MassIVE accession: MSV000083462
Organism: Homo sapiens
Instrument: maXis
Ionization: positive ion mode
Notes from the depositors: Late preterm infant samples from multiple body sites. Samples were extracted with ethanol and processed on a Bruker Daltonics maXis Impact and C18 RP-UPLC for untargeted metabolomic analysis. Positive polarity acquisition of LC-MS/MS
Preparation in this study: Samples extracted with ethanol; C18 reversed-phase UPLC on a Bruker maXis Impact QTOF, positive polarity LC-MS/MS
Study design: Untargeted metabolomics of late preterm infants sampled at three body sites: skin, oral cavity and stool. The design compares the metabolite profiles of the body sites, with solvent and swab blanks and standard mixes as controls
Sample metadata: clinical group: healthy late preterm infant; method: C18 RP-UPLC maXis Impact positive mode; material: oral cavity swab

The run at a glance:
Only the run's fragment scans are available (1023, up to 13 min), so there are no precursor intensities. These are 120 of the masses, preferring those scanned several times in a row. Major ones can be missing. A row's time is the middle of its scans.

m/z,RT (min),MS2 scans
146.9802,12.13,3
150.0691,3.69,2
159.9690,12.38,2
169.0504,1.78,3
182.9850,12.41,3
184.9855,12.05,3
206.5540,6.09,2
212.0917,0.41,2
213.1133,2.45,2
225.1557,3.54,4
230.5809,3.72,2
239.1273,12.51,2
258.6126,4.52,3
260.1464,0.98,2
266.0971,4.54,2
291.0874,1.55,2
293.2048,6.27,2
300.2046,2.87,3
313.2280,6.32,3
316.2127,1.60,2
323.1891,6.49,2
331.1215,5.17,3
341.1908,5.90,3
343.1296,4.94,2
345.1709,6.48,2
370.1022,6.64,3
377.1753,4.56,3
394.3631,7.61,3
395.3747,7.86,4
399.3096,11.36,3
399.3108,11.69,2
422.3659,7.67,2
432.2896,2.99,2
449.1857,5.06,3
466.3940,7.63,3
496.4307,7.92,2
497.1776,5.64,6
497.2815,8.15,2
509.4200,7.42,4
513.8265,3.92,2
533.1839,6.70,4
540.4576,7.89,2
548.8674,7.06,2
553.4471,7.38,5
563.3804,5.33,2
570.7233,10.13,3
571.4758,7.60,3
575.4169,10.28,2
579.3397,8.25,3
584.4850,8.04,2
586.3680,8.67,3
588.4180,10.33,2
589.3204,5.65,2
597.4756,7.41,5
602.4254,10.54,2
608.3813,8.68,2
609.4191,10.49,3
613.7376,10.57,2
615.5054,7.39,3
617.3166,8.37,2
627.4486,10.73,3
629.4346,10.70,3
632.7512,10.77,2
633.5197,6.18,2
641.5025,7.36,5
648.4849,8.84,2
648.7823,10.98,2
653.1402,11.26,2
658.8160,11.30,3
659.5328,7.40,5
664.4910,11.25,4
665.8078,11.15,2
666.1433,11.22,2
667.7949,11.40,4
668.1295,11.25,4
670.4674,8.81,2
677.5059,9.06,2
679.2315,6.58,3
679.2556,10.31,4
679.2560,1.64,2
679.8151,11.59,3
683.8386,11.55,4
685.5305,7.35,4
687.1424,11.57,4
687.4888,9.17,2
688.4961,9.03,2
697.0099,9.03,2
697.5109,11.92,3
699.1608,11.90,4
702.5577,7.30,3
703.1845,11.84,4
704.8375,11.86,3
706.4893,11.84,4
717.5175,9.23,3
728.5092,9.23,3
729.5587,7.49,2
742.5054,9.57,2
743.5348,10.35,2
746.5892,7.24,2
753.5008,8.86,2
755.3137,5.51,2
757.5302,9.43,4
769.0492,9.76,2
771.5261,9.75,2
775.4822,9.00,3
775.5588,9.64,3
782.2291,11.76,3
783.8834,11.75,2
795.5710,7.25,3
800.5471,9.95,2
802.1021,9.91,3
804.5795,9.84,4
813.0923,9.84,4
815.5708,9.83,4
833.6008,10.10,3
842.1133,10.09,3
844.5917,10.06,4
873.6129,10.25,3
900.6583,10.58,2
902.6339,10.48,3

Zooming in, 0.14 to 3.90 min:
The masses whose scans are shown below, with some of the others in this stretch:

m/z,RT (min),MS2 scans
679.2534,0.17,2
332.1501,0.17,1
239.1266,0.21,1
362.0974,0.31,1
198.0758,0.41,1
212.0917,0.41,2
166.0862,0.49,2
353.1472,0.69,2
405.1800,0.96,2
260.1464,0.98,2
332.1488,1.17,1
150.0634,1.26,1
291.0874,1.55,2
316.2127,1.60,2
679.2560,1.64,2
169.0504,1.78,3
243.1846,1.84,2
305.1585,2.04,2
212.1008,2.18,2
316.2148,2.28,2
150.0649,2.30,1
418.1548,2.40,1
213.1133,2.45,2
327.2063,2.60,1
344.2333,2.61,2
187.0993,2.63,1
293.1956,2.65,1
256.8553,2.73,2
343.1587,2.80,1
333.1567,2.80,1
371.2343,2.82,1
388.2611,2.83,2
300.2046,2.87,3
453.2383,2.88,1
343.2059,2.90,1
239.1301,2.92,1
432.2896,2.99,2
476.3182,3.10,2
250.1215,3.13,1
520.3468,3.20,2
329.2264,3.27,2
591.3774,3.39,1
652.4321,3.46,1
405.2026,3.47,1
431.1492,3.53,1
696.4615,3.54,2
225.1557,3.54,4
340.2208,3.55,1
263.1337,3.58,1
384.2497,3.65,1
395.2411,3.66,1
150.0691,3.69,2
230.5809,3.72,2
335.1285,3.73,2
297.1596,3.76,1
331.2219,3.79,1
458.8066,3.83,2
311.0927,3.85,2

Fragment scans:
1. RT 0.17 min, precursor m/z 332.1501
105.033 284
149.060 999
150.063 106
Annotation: Best structure, with high confidence: Diethylene glycol dibenzoate, O=C(OCCOCCOC(=O)c1ccccc1)c1ccccc1 (C18H18O5, [M+NH4]+). Estimated probability 0.97. Likely class: Benzene and substituted derivatives.
Fragment ions:
  m/z 105.033 C7H5O+ benzoyl
  m/z 149.060 C9H9O2+ (piece *CCOC(=O)c1ccccc1)
Structure candidates for C18H18O5 [M+NH4]+, most likely first:
  Diethylene glycol dibenzoate, O=C(OCCOCCOC(=O)c1ccccc1)c1ccccc1: 97%
  not listed: 3%

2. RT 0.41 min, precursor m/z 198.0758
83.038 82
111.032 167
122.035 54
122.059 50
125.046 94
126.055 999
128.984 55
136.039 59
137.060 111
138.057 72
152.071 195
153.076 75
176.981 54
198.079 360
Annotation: Best ion formula, uncertain: C9H12NO4+. Estimated probability 0.62.
Fragment ions:
  m/z 122.059 C7H8NO+
  m/z 126.055 C6H8NO2+
  m/z 136.039 C7H6NO2+
  m/z 137.060 C8H9O2+
  m/z 138.057 C7H8NO2+
  m/z 152.071 C8H10NO2+

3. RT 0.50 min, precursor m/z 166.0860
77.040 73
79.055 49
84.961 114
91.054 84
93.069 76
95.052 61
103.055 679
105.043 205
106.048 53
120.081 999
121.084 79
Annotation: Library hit: Phenylalanine; C9H11NO2; [M+H]+; NC(Cc1ccccc1)C(=O)O. Class: Organic acids and derivatives > Carboxylic acids and derivatives.
Fragment ions:
  m/z 79.055 C6H7+ (piece *c1ccccc1)
  m/z 91.054 C7H7+ benzyl/tropylium
  m/z 93.069 C7H9+ (piece *Cc1ccccc1)
  m/z 103.055 C8H7+
  m/z 120.081 C8H10N+ phenylalanine immonium

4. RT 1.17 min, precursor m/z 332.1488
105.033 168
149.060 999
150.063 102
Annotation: Best structure, with high confidence: Diethylene glycol dibenzoate, O=C(OCCOCCOC(=O)c1ccccc1)c1ccccc1 (C18H18O5, [M+NH4]+). Estimated probability 0.97. Likely class: Benzene and substituted derivatives.
Fragment ions:
  m/z 105.033 C7H5O+ benzoyl
  m/z 149.060 C9H9O2+ (piece *CCOC(=O)c1ccccc1)
Structure candidates for C18H18O5 [M+NH4]+, most likely first:
  Diethylene glycol dibenzoate, O=C(OCCOCCOC(=O)c1ccccc1)c1ccccc1: 97%
  not listed: 3%

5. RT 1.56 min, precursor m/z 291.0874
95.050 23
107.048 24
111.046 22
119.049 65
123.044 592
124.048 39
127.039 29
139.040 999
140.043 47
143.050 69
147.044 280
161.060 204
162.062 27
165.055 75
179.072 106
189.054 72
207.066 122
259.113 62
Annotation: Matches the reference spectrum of epicatechin. Formula C15H14O6, ion [M+H]+, structure Oc1cc(O)c2c(c1)OC(c1ccc(O)c(O)c1)C(O)C2. Alternative with the same formula: 3`,4,4`,5,7-Pentahydroxyflavan (Oc1cc(O)c2c(c1)OC(c1ccc(O)c(O)c1)CC2O). Compound class: Flavonoids.
Fragment ions:
  m/z 111.046 C6H7O2+
  m/z 119.049 C8H7O+
  m/z 123.044 C7H7O2+
  m/z 127.039 C6H7O3+
  m/z 139.040 C7H7O3+
  m/z 143.050 C10H7O+
  m/z 147.044 C9H7O2+
  m/z 161.060 C10H9O2+
  m/z 165.055 C9H9O3+
  m/z 179.072 C10H11O3+
  m/z 189.054 C11H9O3+
  m/z 207.066 C11H11O4+

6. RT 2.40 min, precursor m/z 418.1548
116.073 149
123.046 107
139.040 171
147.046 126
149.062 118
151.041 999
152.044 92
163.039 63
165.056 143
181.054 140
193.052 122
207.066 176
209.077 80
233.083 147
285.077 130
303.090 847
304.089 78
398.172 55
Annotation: Ion C21H24NO8+, likely [M+H]+ of C21H23NO8; structure open. Estimated probability 0.96. Likely class: Flavonoids.
Fragment ions:
  m/z 116.073 C5H10NO2+
  m/z 123.046 C7H7O2+
  m/z 139.040 C7H7O3+
  m/z 147.046 C9H7O2+
  m/z 163.039 C9H7O3+
  m/z 165.056 C9H9O3+
  m/z 207.066 C11H11O4+
  m/z 233.083 C13H13O4+
  m/z 285.077 C16H13O5+
Structure candidates for C21H23NO8 [M+H]+, most likely first:
  O=C(O)C1CCCN1Cc1c(O)cc(O)c2c1OC(c1ccc(O)c(O)c1)C(O)C2 (in silico): 17%
  not listed: 83%

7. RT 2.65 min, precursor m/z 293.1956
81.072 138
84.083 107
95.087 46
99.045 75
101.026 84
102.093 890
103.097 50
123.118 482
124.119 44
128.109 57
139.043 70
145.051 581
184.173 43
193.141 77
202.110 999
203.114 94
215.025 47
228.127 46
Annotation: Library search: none. No confident formula. Low-mass fragments fit 123.118 C9H15+, 102.093 C5H12NO+, 84.083 C5H10N+.

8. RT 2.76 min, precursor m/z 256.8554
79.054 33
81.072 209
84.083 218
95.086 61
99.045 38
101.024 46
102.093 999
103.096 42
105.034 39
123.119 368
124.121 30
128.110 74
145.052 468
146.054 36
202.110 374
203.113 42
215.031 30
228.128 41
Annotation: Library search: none. No confident formula.

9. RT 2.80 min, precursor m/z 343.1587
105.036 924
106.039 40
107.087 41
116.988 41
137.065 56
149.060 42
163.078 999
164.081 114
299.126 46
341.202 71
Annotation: Ion formula C20H23O5+; adduct and structure open. A better scan would help confirm this. Some main peaks are unassigned, so the spectrum may be mixed.

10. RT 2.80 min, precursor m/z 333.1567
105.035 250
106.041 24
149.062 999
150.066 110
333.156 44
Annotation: Best ion formula, uncertain: C18H22NO5+. The selected precursor is its M+1 isotope peak.

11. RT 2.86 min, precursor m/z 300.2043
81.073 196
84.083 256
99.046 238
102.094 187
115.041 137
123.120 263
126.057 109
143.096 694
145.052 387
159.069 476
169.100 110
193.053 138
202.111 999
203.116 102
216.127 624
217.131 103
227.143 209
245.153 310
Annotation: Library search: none. No confident formula. Low-mass fragments fit 126.057 C6H8NO2+, 99.046 C5H7O2+, 84.083 C5H10N+. Commonly read as 84.083 (lysine or pipecolate immonium), though other structures fit.

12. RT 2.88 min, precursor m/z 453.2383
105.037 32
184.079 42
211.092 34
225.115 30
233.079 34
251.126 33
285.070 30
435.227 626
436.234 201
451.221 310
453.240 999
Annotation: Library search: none. Candidate ion formulas, none certain: C27H31F2N2O2+, score 0.14. Neutral losses: H2O to 435.227.

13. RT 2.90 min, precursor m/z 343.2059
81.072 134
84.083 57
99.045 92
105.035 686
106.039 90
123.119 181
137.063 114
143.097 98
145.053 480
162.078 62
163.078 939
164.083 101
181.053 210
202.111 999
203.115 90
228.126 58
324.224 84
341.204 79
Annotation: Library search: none. No confident formula. Low-mass fragments fit 84.083 C5H10N+, 81.072 C6H9+.

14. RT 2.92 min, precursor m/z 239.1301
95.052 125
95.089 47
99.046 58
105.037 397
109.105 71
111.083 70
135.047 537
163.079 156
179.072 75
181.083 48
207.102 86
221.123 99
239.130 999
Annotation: Best ion formula, uncertain: C13H19O4+. A better scan would help confirm this. Some main peaks are unassigned, so the spectrum may be mixed.

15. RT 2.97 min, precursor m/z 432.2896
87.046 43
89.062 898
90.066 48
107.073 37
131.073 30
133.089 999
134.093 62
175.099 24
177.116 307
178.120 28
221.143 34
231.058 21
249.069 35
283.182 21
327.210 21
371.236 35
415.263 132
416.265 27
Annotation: Best ion formula, uncertain: C24H38N3O4+. A better scan would help confirm this. Estimated probability 0.69.
Fragment ions:
  m/z 87.046 C4H7O2+
  m/z 415.263 C24H35N2O4+

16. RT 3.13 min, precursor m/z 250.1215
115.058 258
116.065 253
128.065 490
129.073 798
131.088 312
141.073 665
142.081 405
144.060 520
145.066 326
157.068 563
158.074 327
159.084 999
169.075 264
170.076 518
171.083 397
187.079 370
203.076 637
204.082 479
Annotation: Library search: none. Candidate ion formulas, none certain: C9H20N3O3S+, score 0.12.

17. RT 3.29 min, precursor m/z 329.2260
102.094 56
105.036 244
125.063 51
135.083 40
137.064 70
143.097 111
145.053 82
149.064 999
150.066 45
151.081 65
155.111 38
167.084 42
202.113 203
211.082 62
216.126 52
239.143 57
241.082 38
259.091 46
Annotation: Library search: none. Candidate ion formulas, none certain: C17H33N2O2S+, score 0.12.

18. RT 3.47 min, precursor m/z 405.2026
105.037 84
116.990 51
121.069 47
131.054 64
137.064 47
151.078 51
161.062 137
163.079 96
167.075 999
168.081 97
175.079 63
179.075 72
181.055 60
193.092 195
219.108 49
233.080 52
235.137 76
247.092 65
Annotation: Best ion formula, uncertain: C21H29N2O6+. This ion alone may not settle the call. Some main peaks are unassigned, so the spectrum may be mixed.

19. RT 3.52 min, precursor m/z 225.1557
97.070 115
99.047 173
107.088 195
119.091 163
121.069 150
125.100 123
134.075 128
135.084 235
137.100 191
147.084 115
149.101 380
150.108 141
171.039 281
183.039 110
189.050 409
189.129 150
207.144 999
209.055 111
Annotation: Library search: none. No confident formula. Neutral losses: H2O to 207.144.

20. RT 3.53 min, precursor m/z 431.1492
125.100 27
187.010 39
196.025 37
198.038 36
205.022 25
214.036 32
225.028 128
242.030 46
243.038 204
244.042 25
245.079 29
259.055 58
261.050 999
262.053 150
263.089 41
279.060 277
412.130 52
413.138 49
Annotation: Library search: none. Candidate ion formulas, none certain: C18H27N2O8S+, score 0.22.

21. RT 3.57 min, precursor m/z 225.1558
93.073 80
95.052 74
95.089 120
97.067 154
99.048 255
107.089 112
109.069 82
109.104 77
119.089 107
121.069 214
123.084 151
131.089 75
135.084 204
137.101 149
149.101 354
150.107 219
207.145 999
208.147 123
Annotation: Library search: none. No confident formula. Neutral losses: H2O to 207.145.

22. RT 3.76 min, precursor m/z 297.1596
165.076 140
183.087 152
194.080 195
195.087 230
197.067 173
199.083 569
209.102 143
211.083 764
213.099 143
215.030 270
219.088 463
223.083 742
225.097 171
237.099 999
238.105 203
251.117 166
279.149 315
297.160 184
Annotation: Ion C18H21N2O2+, likely [M+H]+ of C18H20N2O2; structure open. Some main peaks are unassigned, so the spectrum may be mixed.

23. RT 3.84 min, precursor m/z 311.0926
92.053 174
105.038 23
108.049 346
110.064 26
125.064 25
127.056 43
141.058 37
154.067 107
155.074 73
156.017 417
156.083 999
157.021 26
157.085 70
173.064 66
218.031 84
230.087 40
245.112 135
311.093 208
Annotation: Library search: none. No confident formula.

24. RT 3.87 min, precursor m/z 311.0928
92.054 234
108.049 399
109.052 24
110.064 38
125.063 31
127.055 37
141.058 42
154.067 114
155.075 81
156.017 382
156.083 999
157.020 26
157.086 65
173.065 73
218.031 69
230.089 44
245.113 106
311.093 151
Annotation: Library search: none. No confident formula.

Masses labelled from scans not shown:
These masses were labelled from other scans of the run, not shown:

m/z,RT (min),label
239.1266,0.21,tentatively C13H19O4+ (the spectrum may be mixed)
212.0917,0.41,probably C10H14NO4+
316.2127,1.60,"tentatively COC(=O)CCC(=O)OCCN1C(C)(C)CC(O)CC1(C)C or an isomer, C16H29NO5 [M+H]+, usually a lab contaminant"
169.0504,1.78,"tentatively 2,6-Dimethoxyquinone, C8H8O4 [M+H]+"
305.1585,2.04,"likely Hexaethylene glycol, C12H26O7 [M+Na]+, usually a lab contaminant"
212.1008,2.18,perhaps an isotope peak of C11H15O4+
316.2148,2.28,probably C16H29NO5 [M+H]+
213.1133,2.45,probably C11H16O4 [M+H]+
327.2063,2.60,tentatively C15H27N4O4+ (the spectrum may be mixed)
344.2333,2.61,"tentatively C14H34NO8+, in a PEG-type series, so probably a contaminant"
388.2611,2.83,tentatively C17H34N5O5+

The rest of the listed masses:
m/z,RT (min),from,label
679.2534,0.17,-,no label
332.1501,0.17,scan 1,"Diethylene glycol dibenzoate, C18H18O5 [M+NH4]+, usually a lab contaminant"
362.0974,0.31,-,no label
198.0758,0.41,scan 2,tentatively C9H12NO4+
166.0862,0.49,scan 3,"putatively Phenylalanine, C9H11NO2 [M+H]+"
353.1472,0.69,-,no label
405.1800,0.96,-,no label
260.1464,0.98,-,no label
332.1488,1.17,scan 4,"Diethylene glycol dibenzoate, C18H18O5 [M+NH4]+, usually a lab contaminant"
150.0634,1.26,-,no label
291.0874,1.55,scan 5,"putatively epicatechin or an isomer, C15H14O6 [M+H]+"
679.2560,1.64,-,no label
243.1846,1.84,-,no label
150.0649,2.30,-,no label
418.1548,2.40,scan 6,probably C21H23NO8 [M+H]+
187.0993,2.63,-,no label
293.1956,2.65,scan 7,no label
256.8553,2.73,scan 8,no label
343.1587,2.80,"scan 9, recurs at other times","probably C20H23O5+ (the spectrum may be mixed) (perhaps background, or a peak's tail)"
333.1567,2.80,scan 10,perhaps an isotope peak of C18H22NO5+
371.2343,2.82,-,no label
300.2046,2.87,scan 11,no label
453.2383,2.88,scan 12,no label
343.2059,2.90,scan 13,no label
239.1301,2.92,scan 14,tentatively C13H19O4+ (the spectrum may be mixed)
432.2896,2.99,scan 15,tentatively C24H38N3O4+
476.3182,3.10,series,"likely an ethoxylated polymer, one of a series with steps of C2H4O"
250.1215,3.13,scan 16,no label
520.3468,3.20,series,"likely an ethoxylated polymer, one of a series with steps of C2H4O"
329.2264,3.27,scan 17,no label
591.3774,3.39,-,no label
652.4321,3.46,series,"likely an ethoxylated polymer, one of a series with steps of C2H4O"
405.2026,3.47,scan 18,tentatively C21H29N2O6+ (the spectrum may be mixed)
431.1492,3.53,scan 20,no label
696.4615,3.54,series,"likely an ethoxylated polymer, one of a series with steps of C2H4O"
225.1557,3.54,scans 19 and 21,no label
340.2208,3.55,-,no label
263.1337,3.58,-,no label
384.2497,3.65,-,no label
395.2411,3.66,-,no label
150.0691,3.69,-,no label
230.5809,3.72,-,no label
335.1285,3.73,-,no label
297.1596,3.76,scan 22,probably C18H20N2O2 [M+H]+ (the spectrum may be mixed)
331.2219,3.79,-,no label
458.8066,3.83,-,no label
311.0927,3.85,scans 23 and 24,no label